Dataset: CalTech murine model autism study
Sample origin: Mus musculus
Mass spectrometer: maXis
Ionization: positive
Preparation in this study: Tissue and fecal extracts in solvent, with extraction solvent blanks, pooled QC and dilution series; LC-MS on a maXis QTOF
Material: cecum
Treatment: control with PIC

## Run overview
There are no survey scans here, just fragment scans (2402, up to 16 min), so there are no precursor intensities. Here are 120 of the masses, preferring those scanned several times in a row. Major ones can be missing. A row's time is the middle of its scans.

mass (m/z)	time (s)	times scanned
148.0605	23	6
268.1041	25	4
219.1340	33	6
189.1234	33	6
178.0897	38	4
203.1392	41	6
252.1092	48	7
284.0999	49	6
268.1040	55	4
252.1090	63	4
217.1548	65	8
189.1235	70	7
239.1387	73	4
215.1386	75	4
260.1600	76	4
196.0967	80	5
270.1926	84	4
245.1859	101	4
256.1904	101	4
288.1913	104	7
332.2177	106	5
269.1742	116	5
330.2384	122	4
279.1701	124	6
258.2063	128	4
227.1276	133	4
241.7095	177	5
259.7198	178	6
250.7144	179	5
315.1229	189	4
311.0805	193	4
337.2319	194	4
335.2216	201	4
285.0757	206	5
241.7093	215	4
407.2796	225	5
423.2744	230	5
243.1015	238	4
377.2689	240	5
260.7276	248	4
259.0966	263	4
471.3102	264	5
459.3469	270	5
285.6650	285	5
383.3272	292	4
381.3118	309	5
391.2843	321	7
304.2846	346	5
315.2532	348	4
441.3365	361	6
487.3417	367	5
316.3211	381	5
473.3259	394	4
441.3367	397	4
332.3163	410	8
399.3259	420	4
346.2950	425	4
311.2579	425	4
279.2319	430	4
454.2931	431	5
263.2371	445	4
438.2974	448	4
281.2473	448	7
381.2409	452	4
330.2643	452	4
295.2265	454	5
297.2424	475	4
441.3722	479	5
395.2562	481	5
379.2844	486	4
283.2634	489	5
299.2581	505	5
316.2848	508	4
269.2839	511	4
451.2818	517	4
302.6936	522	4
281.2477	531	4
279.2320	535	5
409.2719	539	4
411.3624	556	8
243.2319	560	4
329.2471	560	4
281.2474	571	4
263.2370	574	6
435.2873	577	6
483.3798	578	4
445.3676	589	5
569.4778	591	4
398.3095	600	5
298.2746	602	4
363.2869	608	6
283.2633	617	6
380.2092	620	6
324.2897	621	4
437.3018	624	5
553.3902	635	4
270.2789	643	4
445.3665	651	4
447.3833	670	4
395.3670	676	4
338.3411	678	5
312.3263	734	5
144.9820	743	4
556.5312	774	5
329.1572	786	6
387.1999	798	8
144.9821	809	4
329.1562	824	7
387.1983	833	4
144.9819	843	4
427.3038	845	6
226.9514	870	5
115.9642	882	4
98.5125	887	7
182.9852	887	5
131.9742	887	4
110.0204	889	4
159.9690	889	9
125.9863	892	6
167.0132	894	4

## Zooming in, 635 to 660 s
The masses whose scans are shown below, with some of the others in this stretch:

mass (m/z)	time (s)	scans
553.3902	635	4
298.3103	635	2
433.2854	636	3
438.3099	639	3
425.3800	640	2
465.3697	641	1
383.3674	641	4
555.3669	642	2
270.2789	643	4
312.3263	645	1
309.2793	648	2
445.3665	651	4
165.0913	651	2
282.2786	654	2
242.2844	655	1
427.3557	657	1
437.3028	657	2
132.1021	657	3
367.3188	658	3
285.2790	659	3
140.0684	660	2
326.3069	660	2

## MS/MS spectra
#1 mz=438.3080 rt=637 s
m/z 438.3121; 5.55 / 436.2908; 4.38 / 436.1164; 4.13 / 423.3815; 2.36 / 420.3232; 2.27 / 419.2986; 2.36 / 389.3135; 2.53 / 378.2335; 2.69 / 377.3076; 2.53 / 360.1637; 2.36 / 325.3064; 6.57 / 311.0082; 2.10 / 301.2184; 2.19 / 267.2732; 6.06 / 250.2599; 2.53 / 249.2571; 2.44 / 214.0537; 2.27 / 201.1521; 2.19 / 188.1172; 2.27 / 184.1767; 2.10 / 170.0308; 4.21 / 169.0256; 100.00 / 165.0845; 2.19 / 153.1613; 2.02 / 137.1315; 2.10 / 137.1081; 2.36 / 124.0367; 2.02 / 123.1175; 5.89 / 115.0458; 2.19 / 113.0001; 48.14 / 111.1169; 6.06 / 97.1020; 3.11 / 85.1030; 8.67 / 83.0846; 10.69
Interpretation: By mass alone: 123.1175 C9H15+, 111.1169 C8H15+, 83.0846 C6H11+.

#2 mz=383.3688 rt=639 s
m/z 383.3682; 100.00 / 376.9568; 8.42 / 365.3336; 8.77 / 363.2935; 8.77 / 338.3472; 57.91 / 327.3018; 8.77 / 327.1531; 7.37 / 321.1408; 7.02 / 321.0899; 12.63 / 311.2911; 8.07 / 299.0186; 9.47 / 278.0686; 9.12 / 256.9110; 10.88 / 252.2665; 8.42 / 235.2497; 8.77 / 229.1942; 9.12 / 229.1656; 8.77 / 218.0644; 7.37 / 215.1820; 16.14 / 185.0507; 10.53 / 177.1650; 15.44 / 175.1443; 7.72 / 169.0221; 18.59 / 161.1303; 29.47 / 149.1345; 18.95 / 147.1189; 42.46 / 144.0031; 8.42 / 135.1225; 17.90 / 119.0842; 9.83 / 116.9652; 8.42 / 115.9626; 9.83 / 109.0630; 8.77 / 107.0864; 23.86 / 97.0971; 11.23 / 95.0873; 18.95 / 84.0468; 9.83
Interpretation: The ion is C28H47+. This scan alone may not settle the call. Much of the strong signal is not assigned to this ion.

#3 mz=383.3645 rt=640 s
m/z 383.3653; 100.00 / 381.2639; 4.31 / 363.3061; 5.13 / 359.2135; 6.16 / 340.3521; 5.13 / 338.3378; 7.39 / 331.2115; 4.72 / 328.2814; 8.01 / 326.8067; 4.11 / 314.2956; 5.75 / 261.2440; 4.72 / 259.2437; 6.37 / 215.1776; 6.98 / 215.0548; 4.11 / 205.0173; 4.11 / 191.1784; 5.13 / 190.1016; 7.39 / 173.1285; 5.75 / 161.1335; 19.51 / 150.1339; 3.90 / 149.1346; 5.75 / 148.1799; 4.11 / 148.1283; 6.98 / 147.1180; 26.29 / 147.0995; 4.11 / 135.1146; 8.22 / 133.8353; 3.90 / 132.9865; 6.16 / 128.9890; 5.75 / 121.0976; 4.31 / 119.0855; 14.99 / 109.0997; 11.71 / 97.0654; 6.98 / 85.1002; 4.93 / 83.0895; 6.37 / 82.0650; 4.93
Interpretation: Best ion formula, uncertain: C28H47+. This scan alone may not settle the call.

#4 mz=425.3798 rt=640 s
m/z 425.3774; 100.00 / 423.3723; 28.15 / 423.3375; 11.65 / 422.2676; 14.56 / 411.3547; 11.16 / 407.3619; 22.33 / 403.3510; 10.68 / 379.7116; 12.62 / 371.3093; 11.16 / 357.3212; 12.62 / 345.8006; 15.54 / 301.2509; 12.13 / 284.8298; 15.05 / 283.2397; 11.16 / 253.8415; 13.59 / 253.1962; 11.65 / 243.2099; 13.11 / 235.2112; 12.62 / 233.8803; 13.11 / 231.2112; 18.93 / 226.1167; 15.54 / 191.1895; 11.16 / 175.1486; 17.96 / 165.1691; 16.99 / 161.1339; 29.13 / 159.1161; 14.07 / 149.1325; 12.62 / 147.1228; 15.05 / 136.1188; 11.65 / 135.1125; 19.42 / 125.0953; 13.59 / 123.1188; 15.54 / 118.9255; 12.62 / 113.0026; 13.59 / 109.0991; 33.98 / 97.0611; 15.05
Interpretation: Best ion formula, uncertain: C30H49O+. This scan alone may not settle the call. Much of the strong signal is not assigned to this ion.

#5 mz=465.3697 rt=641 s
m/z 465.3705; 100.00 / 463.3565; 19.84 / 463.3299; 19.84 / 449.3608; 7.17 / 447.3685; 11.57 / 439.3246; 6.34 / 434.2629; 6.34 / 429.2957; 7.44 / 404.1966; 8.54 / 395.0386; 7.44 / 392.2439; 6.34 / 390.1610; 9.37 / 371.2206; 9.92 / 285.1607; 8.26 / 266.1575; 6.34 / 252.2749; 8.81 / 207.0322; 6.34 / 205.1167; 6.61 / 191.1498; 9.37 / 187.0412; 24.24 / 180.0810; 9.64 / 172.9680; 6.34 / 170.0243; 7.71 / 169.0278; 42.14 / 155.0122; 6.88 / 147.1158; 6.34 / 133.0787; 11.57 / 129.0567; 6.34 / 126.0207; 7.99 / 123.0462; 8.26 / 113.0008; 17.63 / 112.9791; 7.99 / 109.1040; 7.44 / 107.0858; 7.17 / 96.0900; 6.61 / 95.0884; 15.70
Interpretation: Best ion formula, uncertain: C30H50NaO2+.

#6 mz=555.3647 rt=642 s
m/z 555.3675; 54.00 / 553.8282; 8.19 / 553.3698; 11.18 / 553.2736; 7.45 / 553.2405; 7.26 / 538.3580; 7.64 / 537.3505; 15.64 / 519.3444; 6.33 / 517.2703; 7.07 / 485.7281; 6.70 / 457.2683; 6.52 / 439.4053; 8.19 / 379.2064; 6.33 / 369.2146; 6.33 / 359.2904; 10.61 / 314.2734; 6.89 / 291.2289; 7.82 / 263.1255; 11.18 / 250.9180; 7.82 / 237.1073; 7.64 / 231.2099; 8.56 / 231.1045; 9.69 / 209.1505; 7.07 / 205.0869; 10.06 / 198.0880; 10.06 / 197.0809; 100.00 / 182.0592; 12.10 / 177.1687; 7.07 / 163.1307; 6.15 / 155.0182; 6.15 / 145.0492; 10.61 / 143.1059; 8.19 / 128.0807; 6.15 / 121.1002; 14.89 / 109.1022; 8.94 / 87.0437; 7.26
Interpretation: Best ion formula, uncertain: C34H51O6+. This scan alone may not settle the call. Confidence 0.73.
Peak assignments: m/z 87.0437 C4H7O2+ | m/z 109.1022 C8H13+ | m/z 121.1002 C9H13+ | m/z 143.1059 C8H15O2+ | m/z 145.0492 C6H9O4+ | m/z 197.0809 C10H13O4+ | m/z 205.0869 C12H13O3+ | m/z 231.2099 C17H27+ | m/z 263.1255 C15H19O4+ | m/z 519.3444 C34H47O4+ (2 H2O lost) | m/z 555.3675 C34H51O6+ precursor

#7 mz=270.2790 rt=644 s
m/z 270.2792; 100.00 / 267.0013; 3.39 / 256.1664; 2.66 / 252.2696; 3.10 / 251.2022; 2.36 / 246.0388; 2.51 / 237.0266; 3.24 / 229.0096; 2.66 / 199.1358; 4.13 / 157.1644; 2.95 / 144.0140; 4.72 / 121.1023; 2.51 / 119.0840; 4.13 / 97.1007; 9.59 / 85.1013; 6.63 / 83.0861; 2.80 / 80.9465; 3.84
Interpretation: Likely formula C17H35NO ([M+H]+, ion C17H36NO+).

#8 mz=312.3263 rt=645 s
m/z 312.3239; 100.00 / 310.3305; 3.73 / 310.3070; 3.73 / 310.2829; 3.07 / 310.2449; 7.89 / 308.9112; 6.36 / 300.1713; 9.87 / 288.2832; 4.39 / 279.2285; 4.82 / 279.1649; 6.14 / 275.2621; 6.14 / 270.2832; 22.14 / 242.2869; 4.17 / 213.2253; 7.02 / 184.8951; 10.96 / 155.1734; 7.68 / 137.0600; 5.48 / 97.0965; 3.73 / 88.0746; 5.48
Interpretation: Best ion formula, uncertain: C20H42NO+. This scan alone may not settle the call.

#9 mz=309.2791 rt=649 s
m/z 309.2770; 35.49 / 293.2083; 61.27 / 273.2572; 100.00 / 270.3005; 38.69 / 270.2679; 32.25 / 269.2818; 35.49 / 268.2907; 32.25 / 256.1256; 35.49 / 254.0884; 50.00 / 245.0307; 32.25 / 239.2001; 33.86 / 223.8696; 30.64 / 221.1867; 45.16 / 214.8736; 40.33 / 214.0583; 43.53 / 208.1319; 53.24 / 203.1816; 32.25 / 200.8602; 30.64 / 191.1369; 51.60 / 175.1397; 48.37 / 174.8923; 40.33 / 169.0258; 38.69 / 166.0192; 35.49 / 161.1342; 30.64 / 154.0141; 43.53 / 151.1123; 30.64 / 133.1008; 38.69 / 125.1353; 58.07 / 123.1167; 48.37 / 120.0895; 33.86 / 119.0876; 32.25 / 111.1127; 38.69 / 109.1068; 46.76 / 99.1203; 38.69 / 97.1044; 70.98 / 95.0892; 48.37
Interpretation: Best ion formula, uncertain: C20H37O2+. Much of the strong signal is not assigned to this ion.

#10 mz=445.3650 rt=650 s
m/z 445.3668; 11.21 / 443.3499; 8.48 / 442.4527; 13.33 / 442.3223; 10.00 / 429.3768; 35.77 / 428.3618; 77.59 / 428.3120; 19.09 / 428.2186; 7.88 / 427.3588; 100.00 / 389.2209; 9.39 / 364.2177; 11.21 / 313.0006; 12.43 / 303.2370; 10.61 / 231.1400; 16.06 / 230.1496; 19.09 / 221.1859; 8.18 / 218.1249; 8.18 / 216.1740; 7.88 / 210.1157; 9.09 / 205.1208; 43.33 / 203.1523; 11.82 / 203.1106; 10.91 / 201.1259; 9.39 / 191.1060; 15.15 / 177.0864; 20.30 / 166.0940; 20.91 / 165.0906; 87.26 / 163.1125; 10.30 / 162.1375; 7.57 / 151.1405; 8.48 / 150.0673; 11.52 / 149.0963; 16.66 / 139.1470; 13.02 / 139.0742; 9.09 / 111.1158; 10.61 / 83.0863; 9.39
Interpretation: Best ion formula, uncertain: C29H49O3+. This scan alone may not settle the call. Confidence 0.89.
Peak assignments: m/z 83.0863 C6H11+ | m/z 111.1158 C8H15+ | m/z 139.0742 C8H11O2+ | m/z 139.1470 C10H19+ | m/z 149.0963 C10H13O+ | m/z 163.1125 C11H15O+ | m/z 165.0906 C10H13O2+ | m/z 191.1060 C12H15O2+ | m/z 201.1259 C14H17O+ | m/z 205.1208 C13H17O2+ | m/z 427.3588 C29H47O2+ (H2O lost) | m/z 445.3668 C29H49O3+ precursor

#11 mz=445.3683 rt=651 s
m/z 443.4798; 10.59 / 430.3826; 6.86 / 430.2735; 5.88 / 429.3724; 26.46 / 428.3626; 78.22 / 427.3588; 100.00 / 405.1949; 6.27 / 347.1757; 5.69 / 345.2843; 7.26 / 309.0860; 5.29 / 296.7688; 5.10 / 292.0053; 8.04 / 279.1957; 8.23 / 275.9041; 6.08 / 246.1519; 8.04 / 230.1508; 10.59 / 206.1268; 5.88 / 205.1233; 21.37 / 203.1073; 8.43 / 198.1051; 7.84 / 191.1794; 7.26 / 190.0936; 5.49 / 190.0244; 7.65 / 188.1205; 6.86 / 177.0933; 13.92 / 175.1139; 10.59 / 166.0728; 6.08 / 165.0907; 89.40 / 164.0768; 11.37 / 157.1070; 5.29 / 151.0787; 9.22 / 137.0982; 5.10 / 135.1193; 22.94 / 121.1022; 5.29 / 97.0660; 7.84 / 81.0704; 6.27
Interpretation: The ion is C29H49O3+. Confidence 0.94.
Peak assignments: m/z 81.0704 C6H9+ | m/z 97.0660 C6H9O+ | m/z 121.1022 C9H13+ | m/z 165.0907 C10H13O2+ | m/z 191.1794 C14H23+ | m/z 203.1073 C13H15O2+ | m/z 205.1233 C13H17O2+ | m/z 279.1957 C17H27O3+ (C12H22 lost) | m/z 427.3588 C29H47O2+ (H2O lost)

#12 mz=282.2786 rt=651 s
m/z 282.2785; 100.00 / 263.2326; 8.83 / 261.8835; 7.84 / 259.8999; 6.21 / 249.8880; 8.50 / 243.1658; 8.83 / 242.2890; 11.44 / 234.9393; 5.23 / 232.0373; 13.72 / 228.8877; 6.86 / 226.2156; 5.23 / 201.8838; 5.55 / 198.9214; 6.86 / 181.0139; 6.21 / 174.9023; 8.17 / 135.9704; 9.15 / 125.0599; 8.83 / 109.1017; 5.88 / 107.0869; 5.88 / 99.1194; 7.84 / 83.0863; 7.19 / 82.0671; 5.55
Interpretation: Best ion formula, uncertain: C18H36NO+. This scan alone may not settle the call.

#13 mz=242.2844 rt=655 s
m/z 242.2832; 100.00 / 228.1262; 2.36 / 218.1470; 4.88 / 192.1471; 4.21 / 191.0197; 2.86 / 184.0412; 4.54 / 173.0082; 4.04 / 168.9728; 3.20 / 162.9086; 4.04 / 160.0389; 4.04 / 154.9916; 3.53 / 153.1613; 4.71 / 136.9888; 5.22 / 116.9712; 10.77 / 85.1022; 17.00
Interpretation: The ion is C16H36N+.

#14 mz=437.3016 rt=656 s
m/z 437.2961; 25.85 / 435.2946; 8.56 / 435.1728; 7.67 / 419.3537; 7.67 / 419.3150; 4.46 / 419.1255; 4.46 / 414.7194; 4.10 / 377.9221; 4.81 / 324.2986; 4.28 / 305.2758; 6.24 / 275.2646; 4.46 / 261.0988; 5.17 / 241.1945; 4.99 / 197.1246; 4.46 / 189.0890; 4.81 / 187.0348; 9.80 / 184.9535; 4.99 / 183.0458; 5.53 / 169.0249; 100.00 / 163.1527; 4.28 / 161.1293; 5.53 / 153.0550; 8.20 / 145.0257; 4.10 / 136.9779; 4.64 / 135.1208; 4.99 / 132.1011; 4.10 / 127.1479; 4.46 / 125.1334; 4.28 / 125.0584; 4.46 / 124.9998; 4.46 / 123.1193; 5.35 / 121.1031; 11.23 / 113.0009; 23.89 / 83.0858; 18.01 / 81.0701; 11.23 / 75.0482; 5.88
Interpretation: By mass alone: 83.0858 C6H11+, 81.0701 C6H9+.

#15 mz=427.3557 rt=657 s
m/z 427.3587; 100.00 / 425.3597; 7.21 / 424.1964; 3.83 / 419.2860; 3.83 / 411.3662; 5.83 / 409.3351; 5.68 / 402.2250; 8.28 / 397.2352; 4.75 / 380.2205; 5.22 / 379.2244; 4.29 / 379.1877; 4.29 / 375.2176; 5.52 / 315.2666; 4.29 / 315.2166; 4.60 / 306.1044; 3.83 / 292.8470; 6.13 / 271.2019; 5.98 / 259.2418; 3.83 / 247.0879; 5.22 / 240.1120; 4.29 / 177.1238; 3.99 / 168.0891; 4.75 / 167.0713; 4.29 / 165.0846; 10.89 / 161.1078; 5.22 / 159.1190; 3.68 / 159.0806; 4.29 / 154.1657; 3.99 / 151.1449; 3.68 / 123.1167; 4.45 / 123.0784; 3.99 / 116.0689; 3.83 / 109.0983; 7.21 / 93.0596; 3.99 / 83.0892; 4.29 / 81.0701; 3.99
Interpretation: Best ion formula, uncertain: C29H47O2+. This scan alone may not settle the call.

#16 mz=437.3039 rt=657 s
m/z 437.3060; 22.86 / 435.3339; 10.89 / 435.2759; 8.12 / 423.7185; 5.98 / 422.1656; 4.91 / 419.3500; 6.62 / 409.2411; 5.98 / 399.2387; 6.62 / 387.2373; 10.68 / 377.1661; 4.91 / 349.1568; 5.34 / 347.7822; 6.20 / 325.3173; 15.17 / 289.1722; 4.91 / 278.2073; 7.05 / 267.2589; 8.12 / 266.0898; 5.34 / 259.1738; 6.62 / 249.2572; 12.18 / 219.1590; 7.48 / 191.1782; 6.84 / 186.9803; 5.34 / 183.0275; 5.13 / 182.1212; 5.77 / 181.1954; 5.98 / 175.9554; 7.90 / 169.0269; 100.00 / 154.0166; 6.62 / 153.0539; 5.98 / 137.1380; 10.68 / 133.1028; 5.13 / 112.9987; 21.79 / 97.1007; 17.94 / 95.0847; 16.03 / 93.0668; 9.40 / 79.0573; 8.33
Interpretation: By mass alone: 97.1007 C7H13+. Candidate ion formulas, none certain: C22H46O6P+ 0.14.

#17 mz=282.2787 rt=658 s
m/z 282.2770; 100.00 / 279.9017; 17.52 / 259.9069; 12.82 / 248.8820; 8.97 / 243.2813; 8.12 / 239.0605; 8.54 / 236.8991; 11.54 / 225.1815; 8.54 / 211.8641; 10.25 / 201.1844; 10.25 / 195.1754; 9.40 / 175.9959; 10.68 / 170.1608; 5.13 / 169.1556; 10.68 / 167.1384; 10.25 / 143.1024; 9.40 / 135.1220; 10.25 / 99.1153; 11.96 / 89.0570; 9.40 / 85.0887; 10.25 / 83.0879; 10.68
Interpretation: Best ion formula, uncertain: C18H36NO+. This scan alone may not settle the call.

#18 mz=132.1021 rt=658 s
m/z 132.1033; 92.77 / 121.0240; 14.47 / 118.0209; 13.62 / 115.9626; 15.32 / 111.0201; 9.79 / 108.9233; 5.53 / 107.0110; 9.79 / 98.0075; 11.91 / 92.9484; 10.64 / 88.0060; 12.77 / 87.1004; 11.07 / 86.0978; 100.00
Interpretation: The ion is C6H14NO2+. This scan alone may not settle the call.

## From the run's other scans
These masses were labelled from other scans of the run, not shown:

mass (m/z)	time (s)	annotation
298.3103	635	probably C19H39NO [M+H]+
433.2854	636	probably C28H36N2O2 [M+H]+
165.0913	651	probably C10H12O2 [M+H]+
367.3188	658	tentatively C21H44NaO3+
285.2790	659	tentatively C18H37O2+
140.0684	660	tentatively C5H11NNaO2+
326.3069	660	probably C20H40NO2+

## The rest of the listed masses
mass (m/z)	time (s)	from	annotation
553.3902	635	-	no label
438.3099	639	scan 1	no label
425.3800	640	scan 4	tentatively C30H49O+ (the spectrum may be mixed)
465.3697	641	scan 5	tentatively C30H50NaO2+
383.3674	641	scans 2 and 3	probably C28H47+ (the spectrum may be mixed)
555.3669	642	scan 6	tentatively C34H51O6+
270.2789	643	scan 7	probably C17H35NO [M+H]+
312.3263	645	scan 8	tentatively C20H42NO+
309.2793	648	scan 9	tentatively C20H37O2+ (the spectrum may be mixed)
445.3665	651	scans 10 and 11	tentatively C29H49O3+
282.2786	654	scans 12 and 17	tentatively C18H36NO+
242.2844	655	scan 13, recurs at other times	probably C16H36N+ (perhaps background, or a peak's tail)
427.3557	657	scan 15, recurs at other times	tentatively C29H47O2+ (perhaps background, or a peak's tail)
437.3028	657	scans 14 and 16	no label
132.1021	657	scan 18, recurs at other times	probably C6H14NO2+ (perhaps background, or a peak's tail)